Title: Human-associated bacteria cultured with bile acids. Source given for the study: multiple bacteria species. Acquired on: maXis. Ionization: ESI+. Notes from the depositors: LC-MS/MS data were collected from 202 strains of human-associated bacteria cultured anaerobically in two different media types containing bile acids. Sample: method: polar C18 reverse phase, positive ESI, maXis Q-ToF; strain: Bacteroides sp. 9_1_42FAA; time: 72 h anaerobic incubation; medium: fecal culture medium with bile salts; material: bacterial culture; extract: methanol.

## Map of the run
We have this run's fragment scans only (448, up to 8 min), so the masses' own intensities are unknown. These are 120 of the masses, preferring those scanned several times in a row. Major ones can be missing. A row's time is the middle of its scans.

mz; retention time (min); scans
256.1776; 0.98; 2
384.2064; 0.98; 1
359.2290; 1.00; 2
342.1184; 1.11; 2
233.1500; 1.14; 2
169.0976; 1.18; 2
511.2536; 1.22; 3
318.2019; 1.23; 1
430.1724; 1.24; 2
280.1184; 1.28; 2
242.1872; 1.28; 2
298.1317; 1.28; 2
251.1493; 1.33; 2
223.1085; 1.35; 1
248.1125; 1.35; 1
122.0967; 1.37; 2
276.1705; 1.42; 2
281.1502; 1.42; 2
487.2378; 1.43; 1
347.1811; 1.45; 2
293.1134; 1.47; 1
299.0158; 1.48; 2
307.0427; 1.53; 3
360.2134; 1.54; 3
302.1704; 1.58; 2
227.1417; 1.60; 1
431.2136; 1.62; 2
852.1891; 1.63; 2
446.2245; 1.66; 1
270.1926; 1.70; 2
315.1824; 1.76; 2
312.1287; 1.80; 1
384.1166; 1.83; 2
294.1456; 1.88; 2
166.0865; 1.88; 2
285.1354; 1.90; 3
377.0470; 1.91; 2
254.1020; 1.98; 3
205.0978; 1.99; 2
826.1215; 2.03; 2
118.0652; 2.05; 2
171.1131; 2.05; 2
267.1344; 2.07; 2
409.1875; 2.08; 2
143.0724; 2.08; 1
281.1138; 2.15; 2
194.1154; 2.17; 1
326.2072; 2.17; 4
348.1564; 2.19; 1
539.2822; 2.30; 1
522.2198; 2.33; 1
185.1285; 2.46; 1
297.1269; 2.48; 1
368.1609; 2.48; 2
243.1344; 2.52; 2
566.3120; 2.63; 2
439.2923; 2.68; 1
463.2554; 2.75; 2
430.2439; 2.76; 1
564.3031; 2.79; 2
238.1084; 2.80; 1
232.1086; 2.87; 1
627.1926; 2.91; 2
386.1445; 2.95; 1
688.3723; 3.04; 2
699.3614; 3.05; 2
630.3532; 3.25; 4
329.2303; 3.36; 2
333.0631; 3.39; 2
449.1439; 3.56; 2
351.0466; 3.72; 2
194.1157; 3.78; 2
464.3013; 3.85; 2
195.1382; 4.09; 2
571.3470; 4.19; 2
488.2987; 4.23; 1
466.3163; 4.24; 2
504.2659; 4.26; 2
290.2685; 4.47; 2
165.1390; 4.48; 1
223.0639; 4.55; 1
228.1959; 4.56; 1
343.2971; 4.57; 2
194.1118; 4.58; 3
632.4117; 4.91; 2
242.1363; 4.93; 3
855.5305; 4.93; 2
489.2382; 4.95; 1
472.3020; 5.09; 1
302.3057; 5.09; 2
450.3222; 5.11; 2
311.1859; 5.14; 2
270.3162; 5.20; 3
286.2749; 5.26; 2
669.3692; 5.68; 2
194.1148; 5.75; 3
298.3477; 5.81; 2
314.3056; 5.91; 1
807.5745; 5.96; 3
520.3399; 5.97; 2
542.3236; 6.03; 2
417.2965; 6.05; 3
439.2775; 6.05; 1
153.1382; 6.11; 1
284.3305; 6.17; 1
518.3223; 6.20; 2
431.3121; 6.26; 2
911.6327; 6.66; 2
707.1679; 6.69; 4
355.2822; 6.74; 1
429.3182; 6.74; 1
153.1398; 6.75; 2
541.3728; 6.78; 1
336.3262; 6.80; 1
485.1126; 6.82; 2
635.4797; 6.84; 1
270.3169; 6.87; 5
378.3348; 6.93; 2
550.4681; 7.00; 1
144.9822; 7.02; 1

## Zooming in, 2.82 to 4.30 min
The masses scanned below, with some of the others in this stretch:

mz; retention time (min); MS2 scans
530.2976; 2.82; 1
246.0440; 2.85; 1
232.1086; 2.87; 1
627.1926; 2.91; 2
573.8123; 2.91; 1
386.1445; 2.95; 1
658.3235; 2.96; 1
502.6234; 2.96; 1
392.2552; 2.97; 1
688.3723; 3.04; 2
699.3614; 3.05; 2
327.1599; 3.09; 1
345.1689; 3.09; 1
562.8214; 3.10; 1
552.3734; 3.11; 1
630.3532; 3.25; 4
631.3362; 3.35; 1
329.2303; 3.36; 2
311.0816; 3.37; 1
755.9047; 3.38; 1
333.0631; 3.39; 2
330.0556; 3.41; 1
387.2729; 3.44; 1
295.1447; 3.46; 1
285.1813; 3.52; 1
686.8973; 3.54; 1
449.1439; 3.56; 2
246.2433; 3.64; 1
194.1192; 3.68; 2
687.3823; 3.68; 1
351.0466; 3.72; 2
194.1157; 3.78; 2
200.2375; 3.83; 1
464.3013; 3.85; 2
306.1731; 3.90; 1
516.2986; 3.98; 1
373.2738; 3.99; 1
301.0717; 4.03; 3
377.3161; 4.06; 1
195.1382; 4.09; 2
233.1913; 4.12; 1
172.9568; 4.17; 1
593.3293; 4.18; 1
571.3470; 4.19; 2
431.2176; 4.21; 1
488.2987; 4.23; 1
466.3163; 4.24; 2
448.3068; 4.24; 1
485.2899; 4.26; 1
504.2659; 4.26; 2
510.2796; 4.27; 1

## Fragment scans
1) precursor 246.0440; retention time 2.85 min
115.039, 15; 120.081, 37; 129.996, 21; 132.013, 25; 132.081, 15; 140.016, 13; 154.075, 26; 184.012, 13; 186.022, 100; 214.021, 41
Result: Ion C9H12NO5S+, likely [M+H]+ of C9H11NO5S; structure open. (p = 0.78).
Fragment ions:
115.039 C5H7O3+
120.081 C8H10N+
129.996 C4H4NO2S+
132.081 C9H10N+
140.016 C6H6NOS+
186.022 C7H8NO3S+ loss of C2H4O2

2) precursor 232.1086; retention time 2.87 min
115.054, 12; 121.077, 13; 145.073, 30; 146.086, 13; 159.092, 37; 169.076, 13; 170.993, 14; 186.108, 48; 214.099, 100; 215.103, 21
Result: Ion C12H14N3O2+, likely [M+H]+ of C12H13N3O2; structure open. (p = 0.80).
Fragment ions:
115.054 C9H7+
121.077 C7H9N2+
159.092 C10H11N2+ loss of C2H3NO2
169.076 C11H9N2+ loss of CH5NO2
214.099 C12H12N3O+ loss of H2O

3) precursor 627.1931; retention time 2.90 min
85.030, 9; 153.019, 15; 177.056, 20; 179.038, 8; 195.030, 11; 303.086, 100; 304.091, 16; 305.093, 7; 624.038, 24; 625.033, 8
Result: Ion C28H35O16+, likely [M+H]+ of C28H34O16; structure open. (p = 0.79). Likely class: Flavonoids.
Fragment ions:
303.086 C16H15O6+

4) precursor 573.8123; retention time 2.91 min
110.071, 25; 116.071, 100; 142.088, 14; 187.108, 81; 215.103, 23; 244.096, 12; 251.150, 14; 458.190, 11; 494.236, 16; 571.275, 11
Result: By mass alone: 116.071 C5H10NO2+, 110.071 C5H8N3+. Formula: undetermined. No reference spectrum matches.

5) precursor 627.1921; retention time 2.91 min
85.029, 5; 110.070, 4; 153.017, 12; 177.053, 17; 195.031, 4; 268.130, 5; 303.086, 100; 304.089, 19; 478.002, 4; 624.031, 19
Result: Ion C28H35O16+, likely [M+H]+ of C28H34O16; structure open. (p = 0.86). Likely class: Flavonoids.
Fragment ions:
303.086 C16H15O6+

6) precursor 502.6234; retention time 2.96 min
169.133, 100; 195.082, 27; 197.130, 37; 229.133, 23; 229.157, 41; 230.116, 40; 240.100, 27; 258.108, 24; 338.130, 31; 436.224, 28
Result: Formula: undetermined. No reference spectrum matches.

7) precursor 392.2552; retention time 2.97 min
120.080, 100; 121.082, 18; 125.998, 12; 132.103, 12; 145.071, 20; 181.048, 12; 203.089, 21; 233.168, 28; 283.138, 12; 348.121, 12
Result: Tentative composition C21H34N3O4+.

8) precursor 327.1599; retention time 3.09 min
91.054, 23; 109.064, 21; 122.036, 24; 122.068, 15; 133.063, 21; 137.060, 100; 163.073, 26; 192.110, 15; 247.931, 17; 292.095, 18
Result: By mass alone: 91.054 C7H7+. Formula: undetermined. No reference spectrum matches.

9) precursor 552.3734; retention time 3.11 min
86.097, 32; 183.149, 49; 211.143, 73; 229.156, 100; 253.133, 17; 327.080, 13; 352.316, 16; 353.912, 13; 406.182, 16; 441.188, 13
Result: Tentative composition C28H50N5O6+. (p = 0.52).
Fragment ions:
86.097 C5H12N+
183.149 C10H19N2O+
229.156 C14H19N3+•
253.133 C16H17N2O+
Structure candidates for C28H49N5O6 [M+H]+, most likely first:
CCC(C)C(N)C(=O)N1CCCC1C(=O)NC(C(=O)N1CCCC1C(=O)NC(C(=O)O)C(C)CC)C(C)CC (in silico), p=0.13
none of these, p=0.87

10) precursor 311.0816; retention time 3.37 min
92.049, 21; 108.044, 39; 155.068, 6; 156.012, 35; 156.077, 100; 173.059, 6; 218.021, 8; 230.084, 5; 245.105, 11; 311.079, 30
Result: Formula C12H14N4O4S, ion [M+H]+. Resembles Sulfadimethoxine (COc1cc(NS(=O)(=O)c2ccc(N)cc2)nc(OC)n1) but not peak for peak; possibly an isomer. Could also be Sulfadoxine (COc1ncnc(NS(=O)(=O)c2ccc(N)cc2)c1OC). (Benzene and substituted derivatives).
Fragment ions:
92.049 C6H6N+
108.044 C6H6NO+
156.012 C6H6NO2S+
156.077 C6H10N3O2+
245.105 C12H13N4O2+ loss of H2O2S
311.079 C12H15N4O4S+ (precursor)

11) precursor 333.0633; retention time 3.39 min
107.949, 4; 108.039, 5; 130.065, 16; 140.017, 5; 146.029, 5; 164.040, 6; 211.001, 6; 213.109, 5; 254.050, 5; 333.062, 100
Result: Appears at about the same time as scan 10, and the two masses fit one molecule, C12H14N4O4S, as [M+H]+ there and [M+Na]+ here. Tentatively Sulfadimethoxine, COc1cc(NS(=O)(=O)c2ccc(N)cc2)nc(OC)n1 (C12H14N4O4S, [M+Na]+). (p = 0.51). Likely class: Benzene and substituted derivatives. This ion alone may not settle the call.
Fragment ions:
130.065 C9H8N+
140.017 C6H6NOS+
164.040 C8H8N2S+•
333.062 C12H14N4NaO4S+ (precursor)

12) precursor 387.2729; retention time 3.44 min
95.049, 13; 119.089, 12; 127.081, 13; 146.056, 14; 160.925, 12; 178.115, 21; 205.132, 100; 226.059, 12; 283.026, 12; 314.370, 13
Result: Ion formula C20H36N4NaO2+; adduct and structure open. A better scan would help confirm this. Some main peaks are unassigned, so the spectrum may be mixed.

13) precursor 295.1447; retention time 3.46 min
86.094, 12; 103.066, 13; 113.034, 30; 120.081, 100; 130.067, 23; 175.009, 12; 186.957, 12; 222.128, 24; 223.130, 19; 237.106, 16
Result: Ion C18H19N2O2+, likely [M+H]+ of C18H18N2O2; structure open. Some main peaks are unassigned, so the spectrum may be mixed.

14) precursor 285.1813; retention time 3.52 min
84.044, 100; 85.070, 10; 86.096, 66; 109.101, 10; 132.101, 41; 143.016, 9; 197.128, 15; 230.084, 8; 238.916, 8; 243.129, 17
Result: Ion C14H25N2O4+, likely [M+H]+ of C14H24N2O4; structure open. (p = 0.80). Likely class: Carboxylic acids and derivatives.
Fragment ions:
84.044 C4H6NO+
86.096 C5H12N+
109.101 C8H13+
132.101 C6H14NO2+
197.128 C10H17N2O2+ loss of C4H8O2

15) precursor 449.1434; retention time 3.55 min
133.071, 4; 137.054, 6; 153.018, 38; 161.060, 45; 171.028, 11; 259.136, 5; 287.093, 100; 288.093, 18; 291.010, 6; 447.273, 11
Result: [M+H]+ of C22H24O10; a weak lead is Isosakuranin, COc1ccc(C2CC(=O)c3c(O)cc(OC4OC(CO)C(O)C(O)C4O)cc3O2)cc1 or something close to it. A better scan would help confirm this. (p = 0.59).
Fragment ions:
153.018 C7H5O4+
161.060 C10H9O2+
171.028 C7H7O5+
287.093 C16H15O5+
Structure candidates for C22H24O10 [M+H]+, most likely first:
Isosakuranin, COc1ccc(C2CC(=O)c3c(O)cc(OC4OC(CO)C(O)C(O)C4O)cc3O2)cc1, p=0.19
none of these, p=0.81

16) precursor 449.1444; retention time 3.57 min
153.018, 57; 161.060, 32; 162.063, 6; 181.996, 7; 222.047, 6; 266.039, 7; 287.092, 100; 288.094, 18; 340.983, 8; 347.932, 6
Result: [M+H]+ of C22H24O10; a weak lead is Isosakuranin, COc1ccc(C2CC(=O)c3c(O)cc(OC4OC(CO)C(O)C(O)C4O)cc3O2)cc1 or something close to it. (p = 0.58).
Fragment ions:
153.018 C7H5O4+
161.060 C10H9O2+
287.092 C16H15O5+
Structure candidates for C22H24O10 [M+H]+, most likely first:
Isosakuranin, COc1ccc(C2CC(=O)c3c(O)cc(OC4OC(CO)C(O)C(O)C4O)cc3O2)cc1, p=0.21
none of these, p=0.79

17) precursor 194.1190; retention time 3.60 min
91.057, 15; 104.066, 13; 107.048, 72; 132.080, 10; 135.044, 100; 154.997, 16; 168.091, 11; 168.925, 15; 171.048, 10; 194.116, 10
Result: Ion formula C11H16NO2+; adduct and structure open. A better scan would help confirm this.

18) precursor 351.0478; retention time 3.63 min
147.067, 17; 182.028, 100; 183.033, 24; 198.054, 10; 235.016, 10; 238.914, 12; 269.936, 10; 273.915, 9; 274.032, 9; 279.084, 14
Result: Formula: undetermined. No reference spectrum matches.

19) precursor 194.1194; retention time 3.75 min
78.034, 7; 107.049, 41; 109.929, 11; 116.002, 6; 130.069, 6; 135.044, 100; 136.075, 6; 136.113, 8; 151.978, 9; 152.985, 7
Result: By mass alone: 107.049 C7H7O+, 78.034 C5H4N+. Formula: undetermined. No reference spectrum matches.

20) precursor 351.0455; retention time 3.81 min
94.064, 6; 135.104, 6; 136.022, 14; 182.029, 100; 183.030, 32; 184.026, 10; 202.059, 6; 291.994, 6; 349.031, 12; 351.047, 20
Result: Tentative composition C15H15N2O4S2+. A better scan would help confirm this.

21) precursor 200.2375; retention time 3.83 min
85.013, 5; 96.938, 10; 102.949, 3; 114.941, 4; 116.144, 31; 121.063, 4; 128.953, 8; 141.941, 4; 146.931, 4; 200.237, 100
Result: Tentative composition C13H30N+.

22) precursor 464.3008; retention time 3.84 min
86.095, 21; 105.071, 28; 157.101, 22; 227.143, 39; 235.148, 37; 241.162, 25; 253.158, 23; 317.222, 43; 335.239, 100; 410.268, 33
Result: Tentative composition C26H42NO6+.

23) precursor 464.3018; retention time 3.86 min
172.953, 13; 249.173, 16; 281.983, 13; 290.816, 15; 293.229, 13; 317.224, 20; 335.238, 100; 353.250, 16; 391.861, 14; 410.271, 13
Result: Tentative composition C26H42NO6+.

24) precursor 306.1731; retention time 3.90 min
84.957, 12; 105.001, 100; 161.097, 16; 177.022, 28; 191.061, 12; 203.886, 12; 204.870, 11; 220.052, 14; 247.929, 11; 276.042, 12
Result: Tentative composition C14H28NO4S+. A better scan would help confirm this.

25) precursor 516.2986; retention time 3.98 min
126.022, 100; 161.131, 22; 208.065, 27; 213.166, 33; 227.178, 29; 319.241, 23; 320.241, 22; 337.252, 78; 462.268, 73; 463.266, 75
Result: [M+H]+ of C26H45NO7S; probably Taurocholic acid, CC(CCC(=O)NCCS(=O)(=O)O)C1CCC2C3C(O)CC4CC(O)CCC4(C)C3CC(O)C12C or a near isomer. (p = 0.82).
Fragment ions:
126.022 C2H8NO3S+
208.065 C7H14NO4S+
213.166 C13H25S+
227.178 C17H23+
319.241 C24H31+
320.241 C20H34NS+
337.252 C24H33O+
462.268 C26H40NO4S+ loss of 3 H2O
Structure candidates for C26H45NO7S [M+H]+, most likely first:
Taurocholic acid, CC(CCC(=O)NCCS(=O)(=O)O)C1CCC2C3C(O)CC4CC(O)CCC4(C)C3CC(O)C12C, p=0.28
taurohyocholic acid, CC(CCC(=O)NCCS(=O)(=O)O)C1CCC2C3C(O)C(O)C4CC(O)CCC4(C)C3CCC12C, p=0.13
CC(CCC(=O)NCCS(=O)(=O)O)C1CCC2C3(O)CCC4CC(O)CCC4(C)C3CC(O)C12C, p=0.10
CC(CCC(=O)NCCS(=O)(=O)O)C1CCC2C3C(O)CC4CC(O)CCC4(C)C3C(O)CC12C, p=0.05
none of these, p=0.44

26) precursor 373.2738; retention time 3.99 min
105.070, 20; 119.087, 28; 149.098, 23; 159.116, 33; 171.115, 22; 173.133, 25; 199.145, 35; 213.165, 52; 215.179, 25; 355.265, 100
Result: Ion formula C24H37O3+; adduct and structure open.

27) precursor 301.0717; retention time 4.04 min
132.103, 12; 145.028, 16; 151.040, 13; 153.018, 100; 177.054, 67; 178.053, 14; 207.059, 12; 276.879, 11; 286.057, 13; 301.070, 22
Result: Tentative composition C16H13O6+. (p = 0.87).
Fragment ions:
145.028 C9H5O2+
153.018 C7H5O4+
177.054 C10H9O3+
301.070 C16H13O6+ (precursor)

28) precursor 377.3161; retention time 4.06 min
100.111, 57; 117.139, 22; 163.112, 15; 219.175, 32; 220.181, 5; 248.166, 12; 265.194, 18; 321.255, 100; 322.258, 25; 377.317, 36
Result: [M+H]+ of C23H40N2O2, probably CC(C)(C)c1cc(CCC(=O)NCCCCCCN)cc(C(C)(C)C)c1O. (p = 0.78). Likely class: Benzene and substituted derivatives.
Fragment ions:
100.111 C6H14N+
117.139 C6H17N2+
163.112 C11H15O+
219.175 C15H23O+
248.166 C15H22NO2+
321.255 C19H33N2O2+ loss of C4H8
377.317 C23H41N2O2+ (precursor)
Structure candidates for C23H40N2O2 [M+H]+, most likely first:
CC(C)(C)c1cc(CCC(=O)NCCCCCCN)cc(C(C)(C)C)c1O, p=0.78
none of these, p=0.22

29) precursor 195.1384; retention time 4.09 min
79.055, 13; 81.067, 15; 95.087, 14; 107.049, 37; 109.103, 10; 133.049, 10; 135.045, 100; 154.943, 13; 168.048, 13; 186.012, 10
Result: Tentative composition C12H19O2+. Some main peaks are unassigned, so the spectrum may be mixed.

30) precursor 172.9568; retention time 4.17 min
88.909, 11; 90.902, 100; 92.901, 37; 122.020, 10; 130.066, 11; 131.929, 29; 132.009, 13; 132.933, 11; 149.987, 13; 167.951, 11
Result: Reads as inorganic or metal-containing ion. (p = 0.80)

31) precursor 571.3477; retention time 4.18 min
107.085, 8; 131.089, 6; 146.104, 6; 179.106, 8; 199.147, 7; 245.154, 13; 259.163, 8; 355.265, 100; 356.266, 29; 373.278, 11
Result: Ion formula C30H51O10+; adduct and structure open. A better scan would help confirm this. Some main peaks are unassigned, so the spectrum may be mixed.

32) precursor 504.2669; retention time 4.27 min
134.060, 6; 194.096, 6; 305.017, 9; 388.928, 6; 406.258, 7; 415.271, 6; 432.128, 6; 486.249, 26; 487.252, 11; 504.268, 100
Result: Formula: undetermined. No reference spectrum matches.

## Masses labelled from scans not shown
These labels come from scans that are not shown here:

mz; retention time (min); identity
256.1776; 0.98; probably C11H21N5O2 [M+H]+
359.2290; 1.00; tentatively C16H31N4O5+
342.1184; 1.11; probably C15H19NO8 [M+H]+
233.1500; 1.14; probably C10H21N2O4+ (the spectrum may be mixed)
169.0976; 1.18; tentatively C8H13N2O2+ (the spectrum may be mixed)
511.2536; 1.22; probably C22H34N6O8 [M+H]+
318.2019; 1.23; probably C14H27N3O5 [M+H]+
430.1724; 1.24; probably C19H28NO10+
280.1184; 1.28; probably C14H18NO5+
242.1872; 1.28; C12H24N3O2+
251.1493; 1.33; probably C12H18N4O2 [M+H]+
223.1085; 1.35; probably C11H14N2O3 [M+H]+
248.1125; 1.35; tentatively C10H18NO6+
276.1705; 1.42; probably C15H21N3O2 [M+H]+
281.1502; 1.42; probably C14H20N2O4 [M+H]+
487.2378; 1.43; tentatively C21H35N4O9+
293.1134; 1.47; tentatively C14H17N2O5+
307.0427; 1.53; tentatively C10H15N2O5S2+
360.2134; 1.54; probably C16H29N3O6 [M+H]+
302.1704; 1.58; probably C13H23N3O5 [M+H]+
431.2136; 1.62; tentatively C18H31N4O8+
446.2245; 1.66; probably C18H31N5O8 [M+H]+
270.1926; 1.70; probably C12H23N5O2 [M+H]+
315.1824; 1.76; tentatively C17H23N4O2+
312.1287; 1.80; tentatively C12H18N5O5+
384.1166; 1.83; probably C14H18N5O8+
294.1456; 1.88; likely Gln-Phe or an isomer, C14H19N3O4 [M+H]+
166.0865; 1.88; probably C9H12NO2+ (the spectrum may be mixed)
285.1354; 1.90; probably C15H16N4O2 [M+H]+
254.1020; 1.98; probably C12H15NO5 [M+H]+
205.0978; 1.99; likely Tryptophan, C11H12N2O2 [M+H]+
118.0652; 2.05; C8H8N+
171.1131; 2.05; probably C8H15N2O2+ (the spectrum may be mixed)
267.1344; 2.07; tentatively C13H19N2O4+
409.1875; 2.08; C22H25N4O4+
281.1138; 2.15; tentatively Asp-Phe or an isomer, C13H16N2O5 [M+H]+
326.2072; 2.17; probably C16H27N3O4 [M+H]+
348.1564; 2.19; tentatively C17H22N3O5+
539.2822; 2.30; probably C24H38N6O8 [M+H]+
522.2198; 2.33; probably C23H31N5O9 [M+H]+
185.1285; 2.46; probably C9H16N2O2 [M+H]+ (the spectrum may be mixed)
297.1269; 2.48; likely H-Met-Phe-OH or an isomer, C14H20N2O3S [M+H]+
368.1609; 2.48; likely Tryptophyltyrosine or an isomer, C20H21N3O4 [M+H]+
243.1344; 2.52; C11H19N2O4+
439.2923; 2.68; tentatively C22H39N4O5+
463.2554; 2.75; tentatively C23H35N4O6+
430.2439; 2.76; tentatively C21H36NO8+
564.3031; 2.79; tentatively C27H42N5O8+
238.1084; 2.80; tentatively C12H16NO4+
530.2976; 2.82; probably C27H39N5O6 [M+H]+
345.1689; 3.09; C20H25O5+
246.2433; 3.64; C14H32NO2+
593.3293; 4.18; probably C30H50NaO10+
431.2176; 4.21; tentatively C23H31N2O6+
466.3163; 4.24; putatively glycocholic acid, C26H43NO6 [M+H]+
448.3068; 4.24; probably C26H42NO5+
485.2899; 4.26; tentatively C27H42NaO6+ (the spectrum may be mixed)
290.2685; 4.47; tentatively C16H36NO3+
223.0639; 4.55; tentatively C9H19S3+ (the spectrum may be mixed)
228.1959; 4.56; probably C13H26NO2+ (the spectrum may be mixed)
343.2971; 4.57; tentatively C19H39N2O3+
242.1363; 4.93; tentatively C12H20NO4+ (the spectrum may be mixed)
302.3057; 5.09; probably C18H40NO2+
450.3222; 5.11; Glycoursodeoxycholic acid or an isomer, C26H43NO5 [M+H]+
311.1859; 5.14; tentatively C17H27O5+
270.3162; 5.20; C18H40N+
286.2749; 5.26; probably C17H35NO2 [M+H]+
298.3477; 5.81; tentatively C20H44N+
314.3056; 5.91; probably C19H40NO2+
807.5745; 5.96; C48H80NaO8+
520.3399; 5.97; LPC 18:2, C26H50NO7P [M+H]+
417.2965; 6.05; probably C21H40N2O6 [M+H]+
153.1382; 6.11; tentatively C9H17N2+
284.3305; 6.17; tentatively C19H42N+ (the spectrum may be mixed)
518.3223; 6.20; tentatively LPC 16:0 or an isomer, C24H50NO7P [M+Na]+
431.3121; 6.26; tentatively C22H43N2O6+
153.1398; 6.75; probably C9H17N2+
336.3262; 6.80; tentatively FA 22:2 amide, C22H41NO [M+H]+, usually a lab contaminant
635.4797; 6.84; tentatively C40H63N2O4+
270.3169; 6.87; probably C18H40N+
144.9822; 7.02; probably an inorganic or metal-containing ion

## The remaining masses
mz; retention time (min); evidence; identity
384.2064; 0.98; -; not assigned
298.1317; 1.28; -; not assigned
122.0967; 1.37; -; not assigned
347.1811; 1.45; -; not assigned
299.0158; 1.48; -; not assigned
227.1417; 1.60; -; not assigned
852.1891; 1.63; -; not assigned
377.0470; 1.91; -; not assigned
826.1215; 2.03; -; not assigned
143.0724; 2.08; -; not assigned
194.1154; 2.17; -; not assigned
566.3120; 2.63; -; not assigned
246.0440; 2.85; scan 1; probably C9H11NO5S [M+H]+
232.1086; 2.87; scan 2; probably C12H13N3O2 [M+H]+
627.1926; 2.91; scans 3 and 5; probably C28H34O16 [M+H]+
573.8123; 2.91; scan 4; not assigned
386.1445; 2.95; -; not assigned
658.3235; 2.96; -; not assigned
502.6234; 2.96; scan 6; not assigned
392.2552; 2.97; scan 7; tentatively C21H34N3O4+
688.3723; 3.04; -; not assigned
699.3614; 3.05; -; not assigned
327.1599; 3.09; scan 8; not assigned
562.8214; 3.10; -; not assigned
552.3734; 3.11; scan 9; tentatively C28H50N5O6+
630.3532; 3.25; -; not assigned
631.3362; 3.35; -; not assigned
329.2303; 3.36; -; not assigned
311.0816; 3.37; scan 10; tentatively Sulfadimethoxine or an isomer, C12H14N4O4S [M+H]+, often an added standard
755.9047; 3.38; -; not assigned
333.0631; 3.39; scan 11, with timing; probably [M+Na]+ of the molecule that gives 311.0816 (tentatively Sulfadimethoxine or an isomer), often an added standard
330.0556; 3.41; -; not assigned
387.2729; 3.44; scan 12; probably C20H36N4NaO2+ (the spectrum may be mixed)
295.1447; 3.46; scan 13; probably C18H18N2O2 [M+H]+ (the spectrum may be mixed)
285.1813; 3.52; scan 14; probably C14H24N2O4 [M+H]+
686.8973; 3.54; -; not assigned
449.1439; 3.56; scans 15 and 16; tentatively Isosakuranin or an isomer, C22H24O10 [M+H]+
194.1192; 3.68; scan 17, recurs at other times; probably C11H16NO2+ (perhaps background, or a peak's tail)
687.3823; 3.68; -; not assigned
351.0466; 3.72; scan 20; tentatively C15H15N2O4S2+
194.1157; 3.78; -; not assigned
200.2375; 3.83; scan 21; tentatively C13H30N+
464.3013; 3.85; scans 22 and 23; tentatively C26H42NO6+
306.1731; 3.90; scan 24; tentatively C14H28NO4S+
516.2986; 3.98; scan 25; likely Taurocholic acid or an isomer, C26H45NO7S [M+H]+
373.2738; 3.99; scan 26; probably C24H37O3+
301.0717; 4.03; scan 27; tentatively C16H13O6+
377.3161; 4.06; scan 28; likely CC(C)(C)c1cc(CCC(=O)NCCCCCCN)cc(C(C)(C)C)c1O, C23H40N2O2 [M+H]+, usually a lab contaminant
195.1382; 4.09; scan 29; tentatively C12H19O2+ (the spectrum may be mixed)
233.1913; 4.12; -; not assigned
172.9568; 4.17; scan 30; probably an inorganic or metal-containing ion
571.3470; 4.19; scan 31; probably C30H51O10+ (the spectrum may be mixed)
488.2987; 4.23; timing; probably [M+Na]+ of the molecule that gives 466.3163 (putatively glycocholic acid)
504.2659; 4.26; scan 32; not assigned
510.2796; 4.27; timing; probably [M+2Na-H]+ of the molecule that gives 466.3163 (putatively glycocholic acid)
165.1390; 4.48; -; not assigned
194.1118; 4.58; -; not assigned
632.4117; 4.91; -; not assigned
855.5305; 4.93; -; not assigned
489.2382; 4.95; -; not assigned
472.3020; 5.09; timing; probably [M+Na]+ of the molecule that gives 450.3222 (Glycoursodeoxycholic acid or an isomer)
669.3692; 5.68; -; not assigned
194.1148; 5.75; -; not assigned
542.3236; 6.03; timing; probably [M+Na]+ of the molecule that gives 520.3399 (LPC 18:2)
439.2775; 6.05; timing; probably [M+Na]+ of the molecule that gives 417.2965 (C21H40N2O6)
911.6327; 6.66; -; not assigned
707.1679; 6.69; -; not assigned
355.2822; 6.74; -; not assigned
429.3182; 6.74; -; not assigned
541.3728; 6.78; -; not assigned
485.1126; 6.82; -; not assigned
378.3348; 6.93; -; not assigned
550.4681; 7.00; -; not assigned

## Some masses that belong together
- At 3.37 min, 2 masses probably come from one molecule, tentatively Sulfadimethoxine or an isomer (C12H14N4O4S), often an added standard: 311.0816 [M+H]+ and 333.0631 [M+Na]+.
- At 4.24 min, 3 masses probably come from one molecule, putatively glycocholic acid (C26H43NO6): 466.3163 [M+H]+, 488.2987 [M+Na]+ and 510.2796 [M+2Na-H]+.
- At 5.11 min, 2 masses probably come from one molecule, Glycoursodeoxycholic acid or an isomer (C26H43NO5): 450.3222 [M+H]+ and 472.3020 [M+Na]+.
- At 5.97 min, 2 masses probably come from one molecule, LPC 18:2 (C26H50NO7P): 520.3399 [M+H]+ and 542.3236 [M+Na]+.
- At 6.05 min, 2 masses probably come from one molecule, C21H40N2O6: 417.2965 [M+H]+ and 439.2775 [M+Na]+.